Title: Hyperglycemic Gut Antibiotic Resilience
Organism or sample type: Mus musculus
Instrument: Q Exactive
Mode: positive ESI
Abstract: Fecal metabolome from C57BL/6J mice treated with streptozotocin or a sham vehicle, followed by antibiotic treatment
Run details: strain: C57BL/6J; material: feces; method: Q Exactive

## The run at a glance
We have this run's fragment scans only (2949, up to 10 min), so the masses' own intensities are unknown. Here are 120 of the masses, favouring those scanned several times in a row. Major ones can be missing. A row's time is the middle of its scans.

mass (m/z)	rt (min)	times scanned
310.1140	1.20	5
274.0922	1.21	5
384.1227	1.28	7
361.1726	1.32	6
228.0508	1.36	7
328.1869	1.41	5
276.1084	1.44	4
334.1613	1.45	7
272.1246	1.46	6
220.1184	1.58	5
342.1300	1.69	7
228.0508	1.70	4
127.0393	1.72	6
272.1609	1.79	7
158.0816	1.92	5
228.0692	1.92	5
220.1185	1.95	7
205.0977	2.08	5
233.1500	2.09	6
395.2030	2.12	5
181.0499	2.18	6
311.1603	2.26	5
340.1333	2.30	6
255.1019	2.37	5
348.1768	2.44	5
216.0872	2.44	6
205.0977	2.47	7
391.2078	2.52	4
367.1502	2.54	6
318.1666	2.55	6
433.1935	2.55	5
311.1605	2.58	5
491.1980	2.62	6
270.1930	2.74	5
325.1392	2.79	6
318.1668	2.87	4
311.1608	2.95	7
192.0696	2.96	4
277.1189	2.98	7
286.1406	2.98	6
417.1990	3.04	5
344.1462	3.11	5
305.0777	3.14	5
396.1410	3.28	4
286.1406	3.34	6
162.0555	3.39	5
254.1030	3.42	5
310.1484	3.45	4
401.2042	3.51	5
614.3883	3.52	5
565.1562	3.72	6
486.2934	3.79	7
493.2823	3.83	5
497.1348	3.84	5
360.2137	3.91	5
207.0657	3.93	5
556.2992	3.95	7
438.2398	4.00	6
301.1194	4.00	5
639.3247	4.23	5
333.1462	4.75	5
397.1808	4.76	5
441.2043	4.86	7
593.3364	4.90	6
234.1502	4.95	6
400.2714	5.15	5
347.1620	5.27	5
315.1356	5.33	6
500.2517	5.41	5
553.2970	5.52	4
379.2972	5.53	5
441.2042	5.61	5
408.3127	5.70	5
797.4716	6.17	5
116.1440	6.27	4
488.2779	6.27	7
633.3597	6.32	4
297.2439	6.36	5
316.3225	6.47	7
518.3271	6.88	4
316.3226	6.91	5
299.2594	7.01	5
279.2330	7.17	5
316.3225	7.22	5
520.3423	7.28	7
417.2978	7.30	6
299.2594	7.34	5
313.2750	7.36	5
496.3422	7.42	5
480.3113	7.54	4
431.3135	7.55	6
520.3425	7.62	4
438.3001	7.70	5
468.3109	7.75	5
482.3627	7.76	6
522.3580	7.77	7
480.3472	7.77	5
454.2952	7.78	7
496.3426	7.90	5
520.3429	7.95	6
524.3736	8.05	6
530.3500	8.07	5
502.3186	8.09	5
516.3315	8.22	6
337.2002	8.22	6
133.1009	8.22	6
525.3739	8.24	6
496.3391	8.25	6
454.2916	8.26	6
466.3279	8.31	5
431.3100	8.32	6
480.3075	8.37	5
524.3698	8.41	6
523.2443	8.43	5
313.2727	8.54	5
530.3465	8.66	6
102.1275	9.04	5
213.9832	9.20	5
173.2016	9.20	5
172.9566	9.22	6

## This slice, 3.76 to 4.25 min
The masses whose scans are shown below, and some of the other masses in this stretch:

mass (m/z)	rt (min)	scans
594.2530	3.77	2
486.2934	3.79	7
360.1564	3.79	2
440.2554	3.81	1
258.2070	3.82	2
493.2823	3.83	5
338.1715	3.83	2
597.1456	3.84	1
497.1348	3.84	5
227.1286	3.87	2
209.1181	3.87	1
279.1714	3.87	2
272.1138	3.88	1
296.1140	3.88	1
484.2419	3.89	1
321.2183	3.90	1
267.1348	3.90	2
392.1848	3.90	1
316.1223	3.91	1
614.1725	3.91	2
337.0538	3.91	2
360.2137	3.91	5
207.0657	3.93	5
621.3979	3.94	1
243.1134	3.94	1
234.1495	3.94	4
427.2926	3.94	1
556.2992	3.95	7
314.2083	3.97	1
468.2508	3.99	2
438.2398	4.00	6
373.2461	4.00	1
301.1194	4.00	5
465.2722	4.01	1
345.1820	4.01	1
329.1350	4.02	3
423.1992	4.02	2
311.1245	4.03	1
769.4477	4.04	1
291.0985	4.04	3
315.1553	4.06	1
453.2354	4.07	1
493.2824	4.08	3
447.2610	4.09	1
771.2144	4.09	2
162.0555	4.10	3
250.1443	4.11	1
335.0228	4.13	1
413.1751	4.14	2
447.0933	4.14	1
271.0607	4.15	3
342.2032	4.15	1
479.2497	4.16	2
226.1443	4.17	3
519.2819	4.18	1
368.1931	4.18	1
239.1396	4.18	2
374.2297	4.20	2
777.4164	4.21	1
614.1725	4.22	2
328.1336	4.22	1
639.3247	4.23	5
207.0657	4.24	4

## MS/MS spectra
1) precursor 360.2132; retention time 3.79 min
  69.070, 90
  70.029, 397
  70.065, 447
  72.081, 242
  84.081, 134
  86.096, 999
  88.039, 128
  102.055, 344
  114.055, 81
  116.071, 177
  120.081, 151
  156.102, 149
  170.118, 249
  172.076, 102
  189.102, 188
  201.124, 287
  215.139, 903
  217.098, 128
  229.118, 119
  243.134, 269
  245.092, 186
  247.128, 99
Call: C16H30N3O6+; most likely C16H29N3O6 as [M+H]+. No structure assigned.
Fragment ions: 247.128: C10H19N2O5+ | 243.134: C11H19N2O4+ | 229.118: C10H17N2O4+ | 215.139: C10H19N2O3+ | 201.124: C9H17N2O3+ | 189.102: C11H13N2O+ | 172.076: C11H10NO+ | 170.118: C9H16NO2+ | 156.102: C8H14NO2+ | 120.081: C8H10N+ | 116.071: C5H10NO2+ | 114.055: C5H8NO2+ | 102.055: C4H8NO2+ | 88.039: C3H6NO2+ | 86.096: C5H12N+ | 84.081: C5H10N+ | 72.081: C4H10N+ | 70.065: C4H8N+ | 70.029: C3H4NO+ | 69.070: C5H9+

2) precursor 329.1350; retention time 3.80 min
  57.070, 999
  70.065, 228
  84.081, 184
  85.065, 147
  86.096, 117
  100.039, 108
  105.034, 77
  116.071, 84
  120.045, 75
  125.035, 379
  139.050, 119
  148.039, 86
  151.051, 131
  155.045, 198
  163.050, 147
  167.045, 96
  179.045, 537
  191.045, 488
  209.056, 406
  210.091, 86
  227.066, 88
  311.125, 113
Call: C14H21N2O7+; most likely C14H20N2O7 as [M+H]+. No structure assigned.
Fragment ions: 311.125: C14H19N2O6+ | 227.066: C9H11N2O5+ | 209.056: C9H9N2O4+ | 179.045: C8H7N2O3+ | 167.045: C7H7N2O3+ | 163.050: C8H7N2O2+ | 155.045: C6H7N2O3+ | 151.051: C7H7N2O2+ | 148.039: C8H6NO2+ | 139.050: C6H7N2O2+ | 125.035: C5H5N2O2+ | 120.045: C7H6NO+ | 116.071: C5H10NO2+ | 105.034: C7H5O+ | 100.039: C4H6NO2+ | 86.096: C5H12N+ | 85.065: C5H9O+ | 84.081: C5H10N+ | 70.065: C4H8N+ | 57.070: C4H9+

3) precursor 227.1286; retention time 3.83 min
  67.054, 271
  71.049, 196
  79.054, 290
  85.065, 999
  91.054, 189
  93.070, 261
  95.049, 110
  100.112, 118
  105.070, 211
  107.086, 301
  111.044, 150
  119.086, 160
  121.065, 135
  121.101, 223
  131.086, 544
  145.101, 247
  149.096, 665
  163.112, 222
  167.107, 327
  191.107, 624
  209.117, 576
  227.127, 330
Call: [M+H]+ of C12H18O4, probably 12-hydroxyjasmonic acid, O=C(O)CC1CCC(=O)C1CC=CCCO. Class: Fatty Acyls.
Ranked candidates for C12H18O4 [M+H]+: 12-hydroxyjasmonic acid, O=C(O)CC1CCC(=O)C1CC=CCCO 0.88 | 5-[2-(5-acetyloxolan-2-yl)ethyl]oxolan-2-one, CC(=O)C1CCC(CCC2CCC(=O)O2)O1 0.03 | other 0.09
Fragment ions: 227.127: C12H19O4+ precursor | 209.117: C12H17O3+ | 191.107: C12H15O2+ | 167.107: C10H15O2+ (*C1CCC(=O)C1CC=CCCO) | 163.112: C11H15O+ | 149.096: C10H13O+ | 145.101: C11H13+ | 131.086: C10H11+ | 121.101: C9H13+ | 121.065: C8H9O+ | 119.086: C9H11+ | 111.044: C6H7O2+ | 107.086: C8H11+ | 105.070: C8H9+ | 95.049: C6H7O+ | 93.070: C7H9+ | 91.054: C7H7+ | 85.065: C5H9O+ (*CC=CCCO) | 79.054: C6H7+ | 71.049: C4H7O+ (*C=CCCO) | 67.054: C5H7+

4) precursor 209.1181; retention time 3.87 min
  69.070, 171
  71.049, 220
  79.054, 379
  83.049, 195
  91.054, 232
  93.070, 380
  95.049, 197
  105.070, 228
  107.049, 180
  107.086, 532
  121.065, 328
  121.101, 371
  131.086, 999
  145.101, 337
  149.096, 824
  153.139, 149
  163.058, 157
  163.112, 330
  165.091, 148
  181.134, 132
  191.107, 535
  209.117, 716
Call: Comes out with scan 3, and the two masses fit one molecule, C12H18O4, as [M+H]+ there and [M+H-H2O]+ here. So this ion is probably C12H17O3+.
Fragment ions: 209.117: C12H17O3+ precursor | 191.107: C12H15O2+ | 165.091: C10H13O2+ | 163.112: C11H15O+ | 149.096: C10H13O+ | 131.086: C10H11+ | 121.101: C9H13+ | 121.065: C8H9O+ | 107.086: C8H11+ | 107.049: C7H7O+ | 105.070: C8H9+ | 95.049: C6H7O+ | 93.070: C7H9+ | 91.054: C7H7+ | 83.049: C5H7O+ | 79.054: C6H7+ | 71.049: C4H7O+ | 69.070: C5H9+

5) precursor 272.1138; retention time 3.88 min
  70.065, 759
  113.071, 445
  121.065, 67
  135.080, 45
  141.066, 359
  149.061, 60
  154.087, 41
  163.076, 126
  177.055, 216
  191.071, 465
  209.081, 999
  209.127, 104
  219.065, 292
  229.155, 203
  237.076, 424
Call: The ion is C12H18NO6+.
Fragment ions: 237.076: C12H13O5+ | 219.065: C12H11O4+ | 209.081: C11H13O4+ | 191.071: C11H11O3+ | 177.055: C10H9O3+ | 163.076: C10H11O2+ | 154.087: C8H12NO2+ | 149.061: C9H9O2+ | 135.080: C9H11O+ | 121.065: C8H9O+

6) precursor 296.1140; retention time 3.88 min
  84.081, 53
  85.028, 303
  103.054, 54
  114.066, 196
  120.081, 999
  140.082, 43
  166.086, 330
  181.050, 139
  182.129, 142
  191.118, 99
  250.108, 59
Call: C14H18NO6+; most likely C14H17NO6 as [M+H]+. No structure assigned. Class: Carboxylic acids and derivatives.
Ranked candidates for C14H17NO6 [M+H]+: O=C(CCC(O)C(=O)O)NC(Cc1ccccc1)C(=O)O (in silico) 0.20 | 2-[[(1R)-1-carboxy-2-phenylethyl]amino]pentanedioic acid, O=C(O)CCC(NC(Cc1ccccc1)C(=O)O)C(=O)O 0.03 | other 0.77
Fragment ions: 250.108: C13H16NO4+ | 181.050: C9H9O4+ | 166.086: C9H12NO2+ | 120.081: C8H10N+ | 103.054: C8H7+ | 85.028: C4H5O2+ | 84.081: C5H10N+

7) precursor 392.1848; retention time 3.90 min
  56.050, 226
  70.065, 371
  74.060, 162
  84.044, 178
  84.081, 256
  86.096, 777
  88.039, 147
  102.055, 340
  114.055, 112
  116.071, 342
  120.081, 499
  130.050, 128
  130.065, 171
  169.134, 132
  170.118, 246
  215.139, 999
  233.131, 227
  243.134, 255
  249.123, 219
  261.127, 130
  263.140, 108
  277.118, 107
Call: C16H30N3O6S+; most likely C16H29N3O6S as [M+H]+. No structure assigned. Class: Polypeptides.
Fragment ions: 277.118: C14H17N2O4+ | 263.140: C14H19N2O3+ | 261.127: C11H21N2O3S+ | 249.123: C13H17N2O3+ | 243.134: C11H19N2O4+ | 233.131: C10H21N2O2S+ | 215.139: C10H19N2O3+ | 170.118: C9H16NO2+ | 169.134: C9H17N2O+ | 130.065: C9H8N+ | 130.050: C5H8NO3+ | 120.081: C8H10N+ | 116.071: C5H10NO2+ | 114.055: C5H8NO2+ | 102.055: C4H8NO2+ | 88.039: C3H6NO2+ | 86.096: C5H12N+ | 84.081: C5H10N+ | 84.044: C4H6NO+ | 74.060: C3H8NO+ | 70.065: C4H8N+ | 56.050: C3H6N+

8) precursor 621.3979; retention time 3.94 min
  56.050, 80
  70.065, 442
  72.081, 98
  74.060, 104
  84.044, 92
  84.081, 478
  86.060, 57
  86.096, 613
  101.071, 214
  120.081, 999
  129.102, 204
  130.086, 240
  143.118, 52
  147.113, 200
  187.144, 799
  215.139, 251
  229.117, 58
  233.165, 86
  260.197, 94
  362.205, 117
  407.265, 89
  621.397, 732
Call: C31H53N6O7+; most likely C31H52N6O7 as [M+H]+. No structure assigned.
Ranked candidates for C31H52N6O7 [M+H]+: CCC(C)C(NC(=O)C(Cc1ccccc1)NC(=O)C(NC(=O)C(N)C(C)O)C(C)CC)C(=O)NC(CCCCN)C(=O)O (in silico) 0.04 | CC(C)CC(NC(=O)C(Cc1ccccc1)NC(=O)C(CC(C)C)NC(=O)C(N)C(C)O)C(=O)NC(CCCCN)C(=O)O (in silico) 0.03 | CCC(C)C(NC(=O)C(N)C(C)O)C(=O)NC(Cc1ccccc1)C(=O)NC(CC(C)C)C(=O)NC(CCCCN)C(=O)O (in silico) 0.03 | other 0.90
Fragment ions: 621.397: C31H53N6O7+ precursor | 362.205: C14H28N5O6+ | 260.197: C12H26N3O3+ | 233.165: C14H21N2O+ | 215.139: C10H19N2O3+ | 187.144: C9H19N2O2+ | 147.113: C6H15N2O2+ | 143.118: C7H15N2O+ | 130.086: C6H12NO2+ | 129.102: C6H13N2O+ | 120.081: C8H10N+ | 101.071: C4H9N2O+ | 86.096: C5H12N+ | 86.060: C4H8NO+ | 84.081: C5H10N+ | 84.044: C4H6NO+ | 74.060: C3H8NO+ | 72.081: C4H10N+ | 70.065: C4H8N+ | 56.050: C3H6N+

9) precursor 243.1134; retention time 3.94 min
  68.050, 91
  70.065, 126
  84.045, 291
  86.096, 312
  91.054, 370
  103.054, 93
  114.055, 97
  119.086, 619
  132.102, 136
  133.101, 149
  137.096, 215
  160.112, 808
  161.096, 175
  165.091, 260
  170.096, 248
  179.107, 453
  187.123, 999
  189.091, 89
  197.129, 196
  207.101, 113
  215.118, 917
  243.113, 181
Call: Ion formula probably C14H15N2O2+. Class: Carboxylic acids and derivatives.
Fragment ions: 243.113: C14H15N2O2+ precursor | 215.118: C13H15N2O+ | 189.091: C12H13O2+ | 187.123: C12H15N2+ | 170.096: C12H12N+ | 165.091: C10H13O2+ | 161.096: C11H13O+ | 160.112: C11H14N+ | 133.101: C10H13+ | 119.086: C9H11+ | 114.055: C5H8NO2+ | 103.054: C8H7+ | 91.054: C7H7+ | 84.045: C4H6NO+ | 70.065: C4H8N+ | 68.050: C4H6N+

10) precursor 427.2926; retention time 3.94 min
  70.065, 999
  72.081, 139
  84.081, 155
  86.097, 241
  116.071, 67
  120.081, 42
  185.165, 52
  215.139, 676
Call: C21H39N4O5+; most likely C21H38N4O5 as [M+H]+. No structure assigned. Class: Polypeptides.
Ranked candidates for C21H38N4O5 [M+H]+: CC(C)CC(NC(=O)C(N)C(C)C)C(=O)N1CCCC1C(=O)NC(C(=O)O)C(C)C 0.15 | CCC(C)C(NC(=O)C(N)C(C)C)C(=O)N1CCCC1C(=O)NC(C(=O)O)C(C)C (in silico) 0.07 | other 0.78
Fragment ions: 215.139: C10H19N2O3+ | 185.165: C10H21N2O+ | 120.081: C8H10N+ | 116.071: C5H10NO2+ | 86.097: C5H12N+ | 84.081: C5H10N+ | 72.081: C4H10N+ | 70.065: C4H8N+

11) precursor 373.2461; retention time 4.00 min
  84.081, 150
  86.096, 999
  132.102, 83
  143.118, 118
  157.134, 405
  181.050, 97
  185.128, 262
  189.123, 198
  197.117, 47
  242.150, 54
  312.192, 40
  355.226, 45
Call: C17H33N4O5+; most likely C17H32N4O5 as [M+H]+. No structure assigned. Class: Polypeptides.
Fragment ions: 312.192: C15H26N3O4+ | 242.150: C11H20N3O3+ | 197.117: C11H17O3+ | 189.123: C8H17N2O3+ | 185.128: C9H17N2O2+ | 181.050: C9H9O4+ | 157.134: C8H17N2O+ | 143.118: C7H15N2O+ | 132.102: C6H14NO2+ | 86.096: C5H12N+ | 84.081: C5H10N+

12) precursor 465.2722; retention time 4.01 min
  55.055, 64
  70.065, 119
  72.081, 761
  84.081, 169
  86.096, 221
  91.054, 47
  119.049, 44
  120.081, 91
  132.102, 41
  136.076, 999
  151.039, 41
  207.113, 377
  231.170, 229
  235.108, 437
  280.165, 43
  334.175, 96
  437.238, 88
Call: C23H37N4O6+; most likely C23H36N4O6 as [M+H]+. No structure assigned.
Fragment ions: 437.238: C21H33N4O6+ | 334.175: C17H24N3O4+ | 280.165: C14H22N3O3+ | 235.108: C12H15N2O3+ | 231.170: C11H23N2O3+ | 207.113: C11H15N2O2+ | 151.039: C8H7O3+ | 136.076: C8H10NO+ | 132.102: C6H14NO2+ | 120.081: C8H10N+ | 119.049: C8H7O+ | 91.054: C7H7+ | 86.096: C5H12N+ | 84.081: C5H10N+ | 72.081: C4H10N+ | 70.065: C4H8N+ | 55.055: C4H7+

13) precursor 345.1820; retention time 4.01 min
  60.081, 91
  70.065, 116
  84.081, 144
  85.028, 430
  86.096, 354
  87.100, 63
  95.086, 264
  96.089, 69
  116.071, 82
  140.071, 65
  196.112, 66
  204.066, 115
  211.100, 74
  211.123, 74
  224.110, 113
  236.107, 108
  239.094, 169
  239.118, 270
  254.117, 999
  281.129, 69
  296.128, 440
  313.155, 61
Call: Ion formula probably C19H25N2O4+. This spectrum alone may not be enough to confirm it.
Fragment ions: 313.155: C18H21N2O3+ | 296.128: C18H18NO3+ | 281.129: C17H17N2O2+ | 254.117: C16H16NO2+ | 239.118: C15H15N2O+ | 239.094: C15H13NO2+• | 236.107: C16H14NO+ | 211.123: C14H15N2+ | 204.066: C11H10NO3+ | 196.112: C14H14N+ | 140.071: C7H10NO2+ | 116.071: C5H10NO2+ | 95.086: C7H11+ | 86.096: C5H12N+ | 85.028: C4H5O2+ | 84.081: C5H10N+ | 70.065: C4H8N+ | 60.081: C3H10N+

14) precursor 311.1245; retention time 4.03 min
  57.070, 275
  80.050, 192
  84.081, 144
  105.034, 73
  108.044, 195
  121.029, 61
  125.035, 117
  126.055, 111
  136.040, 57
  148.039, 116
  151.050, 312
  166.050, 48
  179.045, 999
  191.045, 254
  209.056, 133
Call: This mass peaks at the same time as that of scan 2, and the two masses fit one molecule, C14H20N2O7, as [M+H]+ there and [M+H-H2O]+ here. So this ion is probably C14H19N2O6+.
Fragment ions: 209.056: C9H9N2O4+ | 191.045: C9H7N2O3+ | 179.045: C8H7N2O3+ | 166.050: C8H8NO3+ | 151.050: C7H7N2O2+ | 148.039: C8H6NO2+ | 136.040: C7H6NO2+ | 126.055: C6H8NO2+ | 125.035: C5H5N2O2+ | 121.029: C7H5O2+ | 108.044: C6H6NO+ | 105.034: C7H5O+ | 84.081: C5H10N+ | 80.050: C5H6N+ | 57.070: C4H9+

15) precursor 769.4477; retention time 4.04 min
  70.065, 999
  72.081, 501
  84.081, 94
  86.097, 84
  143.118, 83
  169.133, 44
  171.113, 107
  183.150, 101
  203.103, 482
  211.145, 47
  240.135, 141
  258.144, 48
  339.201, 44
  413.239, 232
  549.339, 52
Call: C35H61N8O11+; most likely C35H60N8O11 as [M+H]+. No structure assigned. Class: Polypeptides.
Fragment ions: 240.135: C11H18N3O3+ | 211.145: C11H19N2O2+ | 203.103: C8H15N2O4+ | 183.150: C10H19N2O+ | 171.113: C8H15N2O2+ | 169.133: C9H17N2O+ | 143.118: C7H15N2O+ | 86.097: C5H12N+ | 84.081: C5H10N+ | 72.081: C4H10N+ | 70.065: C4H8N+

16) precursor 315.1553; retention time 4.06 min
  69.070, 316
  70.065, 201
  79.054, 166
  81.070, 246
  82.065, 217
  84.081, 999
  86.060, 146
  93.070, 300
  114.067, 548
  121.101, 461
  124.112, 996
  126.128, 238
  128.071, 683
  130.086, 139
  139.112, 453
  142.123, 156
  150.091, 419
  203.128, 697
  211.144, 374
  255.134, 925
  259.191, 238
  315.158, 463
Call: Ion formula probably C14H23N2O6+. This ion alone may not settle the call.
Fragment ions: 315.158: C14H23N2O6+ precursor | 255.134: C12H19N2O4+ | 211.144: C11H19N2O2+ | 203.128: C10H19O4+ | 150.091: C9H12NO+ | 142.123: C8H16NO+ | 139.112: C9H15O+ | 130.086: C6H12NO2+ | 128.071: C6H10NO2+ | 126.128: C8H16N+ | 124.112: C8H14N+ | 121.101: C9H13+ | 93.070: C7H9+ | 86.060: C4H8NO+ | 84.081: C5H10N+ | 82.065: C5H8N+ | 81.070: C6H9+ | 79.054: C6H7+ | 70.065: C4H8N+ | 69.070: C5H9+

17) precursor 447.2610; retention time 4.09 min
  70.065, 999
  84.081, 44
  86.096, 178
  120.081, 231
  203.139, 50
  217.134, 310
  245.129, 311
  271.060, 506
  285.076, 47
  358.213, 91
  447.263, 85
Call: C23H35N4O5+; most likely C23H34N4O5 as [M+H]+. No structure assigned. Class: Polypeptides.
Ranked candidates for C23H34N4O5 [M+H]+: CC(C)CC(NC(=O)C(Cc1ccccc1)NC(=O)C1CCCN1)C(=O)NC(C)C(=O)O (in silico) 0.08 | CCC(C)C(NC(=O)C(Cc1ccccc1)NC(=O)C1CCCN1)C(=O)NC(C)C(=O)O (in silico) 0.07 | other 0.85
Fragment ions: 447.263: C23H35N4O5+ precursor | 358.213: C20H28N3O3+ | 245.129: C14H17N2O2+ | 217.134: C13H17N2O+ | 203.139: C9H19N2O3+ | 120.081: C8H10N+ | 86.096: C5H12N+ | 84.081: C5H10N+ | 70.065: C4H8N+

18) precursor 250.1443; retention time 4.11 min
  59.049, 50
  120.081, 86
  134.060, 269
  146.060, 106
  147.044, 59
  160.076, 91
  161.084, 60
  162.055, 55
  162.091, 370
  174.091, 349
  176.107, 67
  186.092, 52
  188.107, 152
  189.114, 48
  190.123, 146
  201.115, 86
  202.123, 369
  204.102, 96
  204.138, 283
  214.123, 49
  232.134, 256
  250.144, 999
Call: The ion is C14H20NO3+.
Fragment ions: 250.144: C14H20NO3+ precursor | 232.134: C14H18NO2+ | 214.123: C14H16NO+ | 204.138: C13H18NO+ | 204.102: C12H14NO2+ | 202.123: C13H16NO+ | 201.115: C13H15NO+• | 190.123: C12H16NO+ | 189.114: C12H15NO+• | 188.107: C12H14NO+ | 186.092: C12H12NO+ | 176.107: C11H14NO+ | 174.091: C11H12NO+ | 162.091: C10H12NO+ | 162.055: C9H8NO2+ | 161.084: C10H11NO+• | 160.076: C10H10NO+ | 147.044: C9H7O2+ | 146.060: C9H8NO+ | 134.060: C8H8NO+ | 120.081: C8H10N+ | 59.049: C3H7O+

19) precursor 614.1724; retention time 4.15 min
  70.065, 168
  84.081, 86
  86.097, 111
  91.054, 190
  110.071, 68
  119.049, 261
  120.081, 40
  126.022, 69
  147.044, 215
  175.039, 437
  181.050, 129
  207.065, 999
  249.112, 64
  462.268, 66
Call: The ion is C26H32NO16+.
Fragment ions: 249.112: C14H17O4+ | 207.065: C11H11O4+ | 181.050: C9H9O4+ | 175.039: C10H7O3+ | 147.044: C9H7O2+ | 119.049: C8H7O+ | 91.054: C7H7+

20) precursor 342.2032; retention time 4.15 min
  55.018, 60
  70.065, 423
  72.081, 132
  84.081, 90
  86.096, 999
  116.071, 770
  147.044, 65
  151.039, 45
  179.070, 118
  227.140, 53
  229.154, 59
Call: C16H28N3O5+; most likely C16H27N3O5 as [M+H]+. No structure assigned.
Fragment ions: 229.154: C11H21N2O3+ | 227.140: C11H19N2O3+ | 179.070: C10H11O3+ | 151.039: C8H7O3+ | 147.044: C9H7O2+ | 116.071: C5H10NO2+ | 86.096: C5H12N+ | 84.081: C5H10N+ | 72.081: C4H10N+ | 70.065: C4H8N+ | 55.018: C3H3O+

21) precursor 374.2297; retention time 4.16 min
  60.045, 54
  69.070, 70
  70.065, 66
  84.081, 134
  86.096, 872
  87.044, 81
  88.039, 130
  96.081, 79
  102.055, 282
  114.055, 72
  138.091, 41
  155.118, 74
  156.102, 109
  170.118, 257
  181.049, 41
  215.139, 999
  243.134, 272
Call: C17H32N3O6+; most likely C17H31N3O6 as [M+H]+. No structure assigned. Class: Polypeptides.
Fragment ions: 243.134: C11H19N2O4+ | 215.139: C10H19N2O3+ | 170.118: C9H16NO2+ | 156.102: C8H14NO2+ | 155.118: C8H15N2O+ | 138.091: C8H12NO+ | 114.055: C5H8NO2+ | 102.055: C4H8NO2+ | 96.081: C6H10N+ | 88.039: C3H6NO2+ | 87.044: C4H7O2+ | 86.096: C5H12N+ | 84.081: C5H10N+ | 70.065: C4H8N+ | 69.070: C5H9+ | 60.045: C2H6NO+

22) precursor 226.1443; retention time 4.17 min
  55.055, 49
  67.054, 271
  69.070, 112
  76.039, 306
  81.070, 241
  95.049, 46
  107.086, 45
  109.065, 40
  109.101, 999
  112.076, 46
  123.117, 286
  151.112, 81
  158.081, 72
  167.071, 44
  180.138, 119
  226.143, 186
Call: The ion is C12H20NO3+. Class: Carboxylic acids and derivatives.
Fragment ions: 226.143: C12H20NO3+ precursor | 180.138: C11H18NO+ | 167.071: C9H11O3+ | 158.081: C7H12NO3+ | 151.112: C10H15O+ | 123.117: C9H15+ | 112.076: C6H10NO+ | 109.101: C8H13+ | 109.065: C7H9O+ | 107.086: C8H11+ | 95.049: C6H7O+ | 81.070: C6H9+ | 76.039: C2H6NO2+ | 69.070: C5H9+ | 67.054: C5H7+ | 55.055: C4H7+

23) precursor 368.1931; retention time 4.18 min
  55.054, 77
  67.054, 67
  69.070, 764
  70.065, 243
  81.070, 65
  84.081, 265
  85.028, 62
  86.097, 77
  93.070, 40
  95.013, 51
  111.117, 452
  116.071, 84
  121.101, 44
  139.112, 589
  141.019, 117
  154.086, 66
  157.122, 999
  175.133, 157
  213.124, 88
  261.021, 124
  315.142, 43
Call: The ion is C15H30NO9+.
Fragment ions: 175.133: C9H19O3+ | 157.122: C9H17O2+ | 154.086: C8H12NO2+ | 141.019: C6H5O4+ | 139.112: C9H15O+ | 121.101: C9H13+ | 111.117: C8H15+ | 95.013: C5H3O2+ | 93.070: C7H9+ | 85.028: C4H5O2+ | 81.070: C6H9+ | 69.070: C5H9+ | 67.054: C5H7+ | 55.054: C4H7+

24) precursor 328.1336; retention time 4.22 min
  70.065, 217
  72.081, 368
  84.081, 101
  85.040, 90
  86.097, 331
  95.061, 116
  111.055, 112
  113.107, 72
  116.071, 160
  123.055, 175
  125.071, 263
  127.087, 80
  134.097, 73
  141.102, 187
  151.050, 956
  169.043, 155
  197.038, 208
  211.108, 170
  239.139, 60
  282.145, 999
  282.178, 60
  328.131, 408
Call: Formula candidates: C14H22N3O4S+, score 0.23. By mass alone: 134.097 C9H12N+, 116.071 C5H10NO2+, 113.107 C6H13N2+, 111.055 C5H7N2O+, 95.061 C5H7N2+, 86.097 C5H12N+, 85.040 C3H5N2O+, 84.081 C5H10N+, 72.081 C4H10N+, 70.065 C4H8N+.

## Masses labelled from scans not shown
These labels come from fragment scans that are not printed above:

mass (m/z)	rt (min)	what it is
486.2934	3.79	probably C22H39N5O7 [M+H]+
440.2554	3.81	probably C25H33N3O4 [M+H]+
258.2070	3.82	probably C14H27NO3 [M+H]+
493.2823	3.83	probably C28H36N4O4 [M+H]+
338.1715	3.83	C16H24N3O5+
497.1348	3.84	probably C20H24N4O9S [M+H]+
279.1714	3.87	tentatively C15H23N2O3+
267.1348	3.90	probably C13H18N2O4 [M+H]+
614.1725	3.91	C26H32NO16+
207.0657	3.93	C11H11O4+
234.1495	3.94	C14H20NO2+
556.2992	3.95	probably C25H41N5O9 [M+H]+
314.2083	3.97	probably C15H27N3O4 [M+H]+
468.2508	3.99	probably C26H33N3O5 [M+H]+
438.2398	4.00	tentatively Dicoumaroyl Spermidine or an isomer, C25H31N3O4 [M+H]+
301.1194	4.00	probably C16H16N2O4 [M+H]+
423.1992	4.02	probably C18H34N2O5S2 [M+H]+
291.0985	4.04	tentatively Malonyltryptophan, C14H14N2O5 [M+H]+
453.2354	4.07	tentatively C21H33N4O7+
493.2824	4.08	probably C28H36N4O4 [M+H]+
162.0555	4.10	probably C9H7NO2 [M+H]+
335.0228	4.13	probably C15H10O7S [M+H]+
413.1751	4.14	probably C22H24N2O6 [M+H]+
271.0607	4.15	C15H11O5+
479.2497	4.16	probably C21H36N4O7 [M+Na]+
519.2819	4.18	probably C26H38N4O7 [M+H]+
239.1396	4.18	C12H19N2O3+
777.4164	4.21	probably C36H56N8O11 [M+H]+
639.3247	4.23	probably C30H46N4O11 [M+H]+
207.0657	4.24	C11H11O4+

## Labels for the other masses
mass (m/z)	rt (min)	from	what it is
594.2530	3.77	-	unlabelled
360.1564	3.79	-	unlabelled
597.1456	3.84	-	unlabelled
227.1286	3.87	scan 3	likely 12-hydroxyjasmonic acid, C12H18O4 [M+H]+
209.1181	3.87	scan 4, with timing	probably [M+H-H2O]+ of the molecule that gives 227.1286 (likely 12-hydroxyjasmonic acid)
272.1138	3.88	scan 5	C12H18NO6+
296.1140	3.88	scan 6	probably C14H17NO6 [M+H]+
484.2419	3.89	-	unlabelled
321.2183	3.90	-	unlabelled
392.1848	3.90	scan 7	probably C16H29N3O6S [M+H]+
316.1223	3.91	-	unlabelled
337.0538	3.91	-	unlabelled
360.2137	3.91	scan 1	probably C16H29N3O6 [M+H]+
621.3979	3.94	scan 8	probably C31H52N6O7 [M+H]+
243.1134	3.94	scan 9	tentatively C14H15N2O2+
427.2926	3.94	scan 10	probably C21H38N4O5 [M+H]+
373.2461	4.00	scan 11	probably C17H32N4O5 [M+H]+
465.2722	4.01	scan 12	probably C23H36N4O6 [M+H]+
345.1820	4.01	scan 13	tentatively C19H25N2O4+
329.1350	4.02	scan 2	probably C14H20N2O7 [M+H]+
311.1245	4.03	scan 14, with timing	probably [M+H-H2O]+ of the molecule that gives 329.1350 (C14H20N2O7)
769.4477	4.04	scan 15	probably C35H60N8O11 [M+H]+
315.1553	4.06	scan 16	tentatively C14H23N2O6+
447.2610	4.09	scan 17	probably C23H34N4O5 [M+H]+
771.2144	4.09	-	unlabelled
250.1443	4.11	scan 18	C14H20NO3+
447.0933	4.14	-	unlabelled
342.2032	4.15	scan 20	probably C16H27N3O5 [M+H]+
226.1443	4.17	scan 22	C12H20NO3+
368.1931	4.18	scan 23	C15H30NO9+
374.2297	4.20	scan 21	probably C17H31N3O6 [M+H]+
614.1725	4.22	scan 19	C26H32NO16+
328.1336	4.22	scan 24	unlabelled

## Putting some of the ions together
- At 3.87 min, 2 masses probably come from one molecule, likely 12-hydroxyjasmonic acid (C12H18O4): 227.1286 [M+H]+ and 209.1181 [M+H-H2O]+.
- At 4.02 min, 2 masses probably come from one molecule, C14H20N2O7: 329.1350 [M+H]+ and 311.1245 [M+H-H2O]+.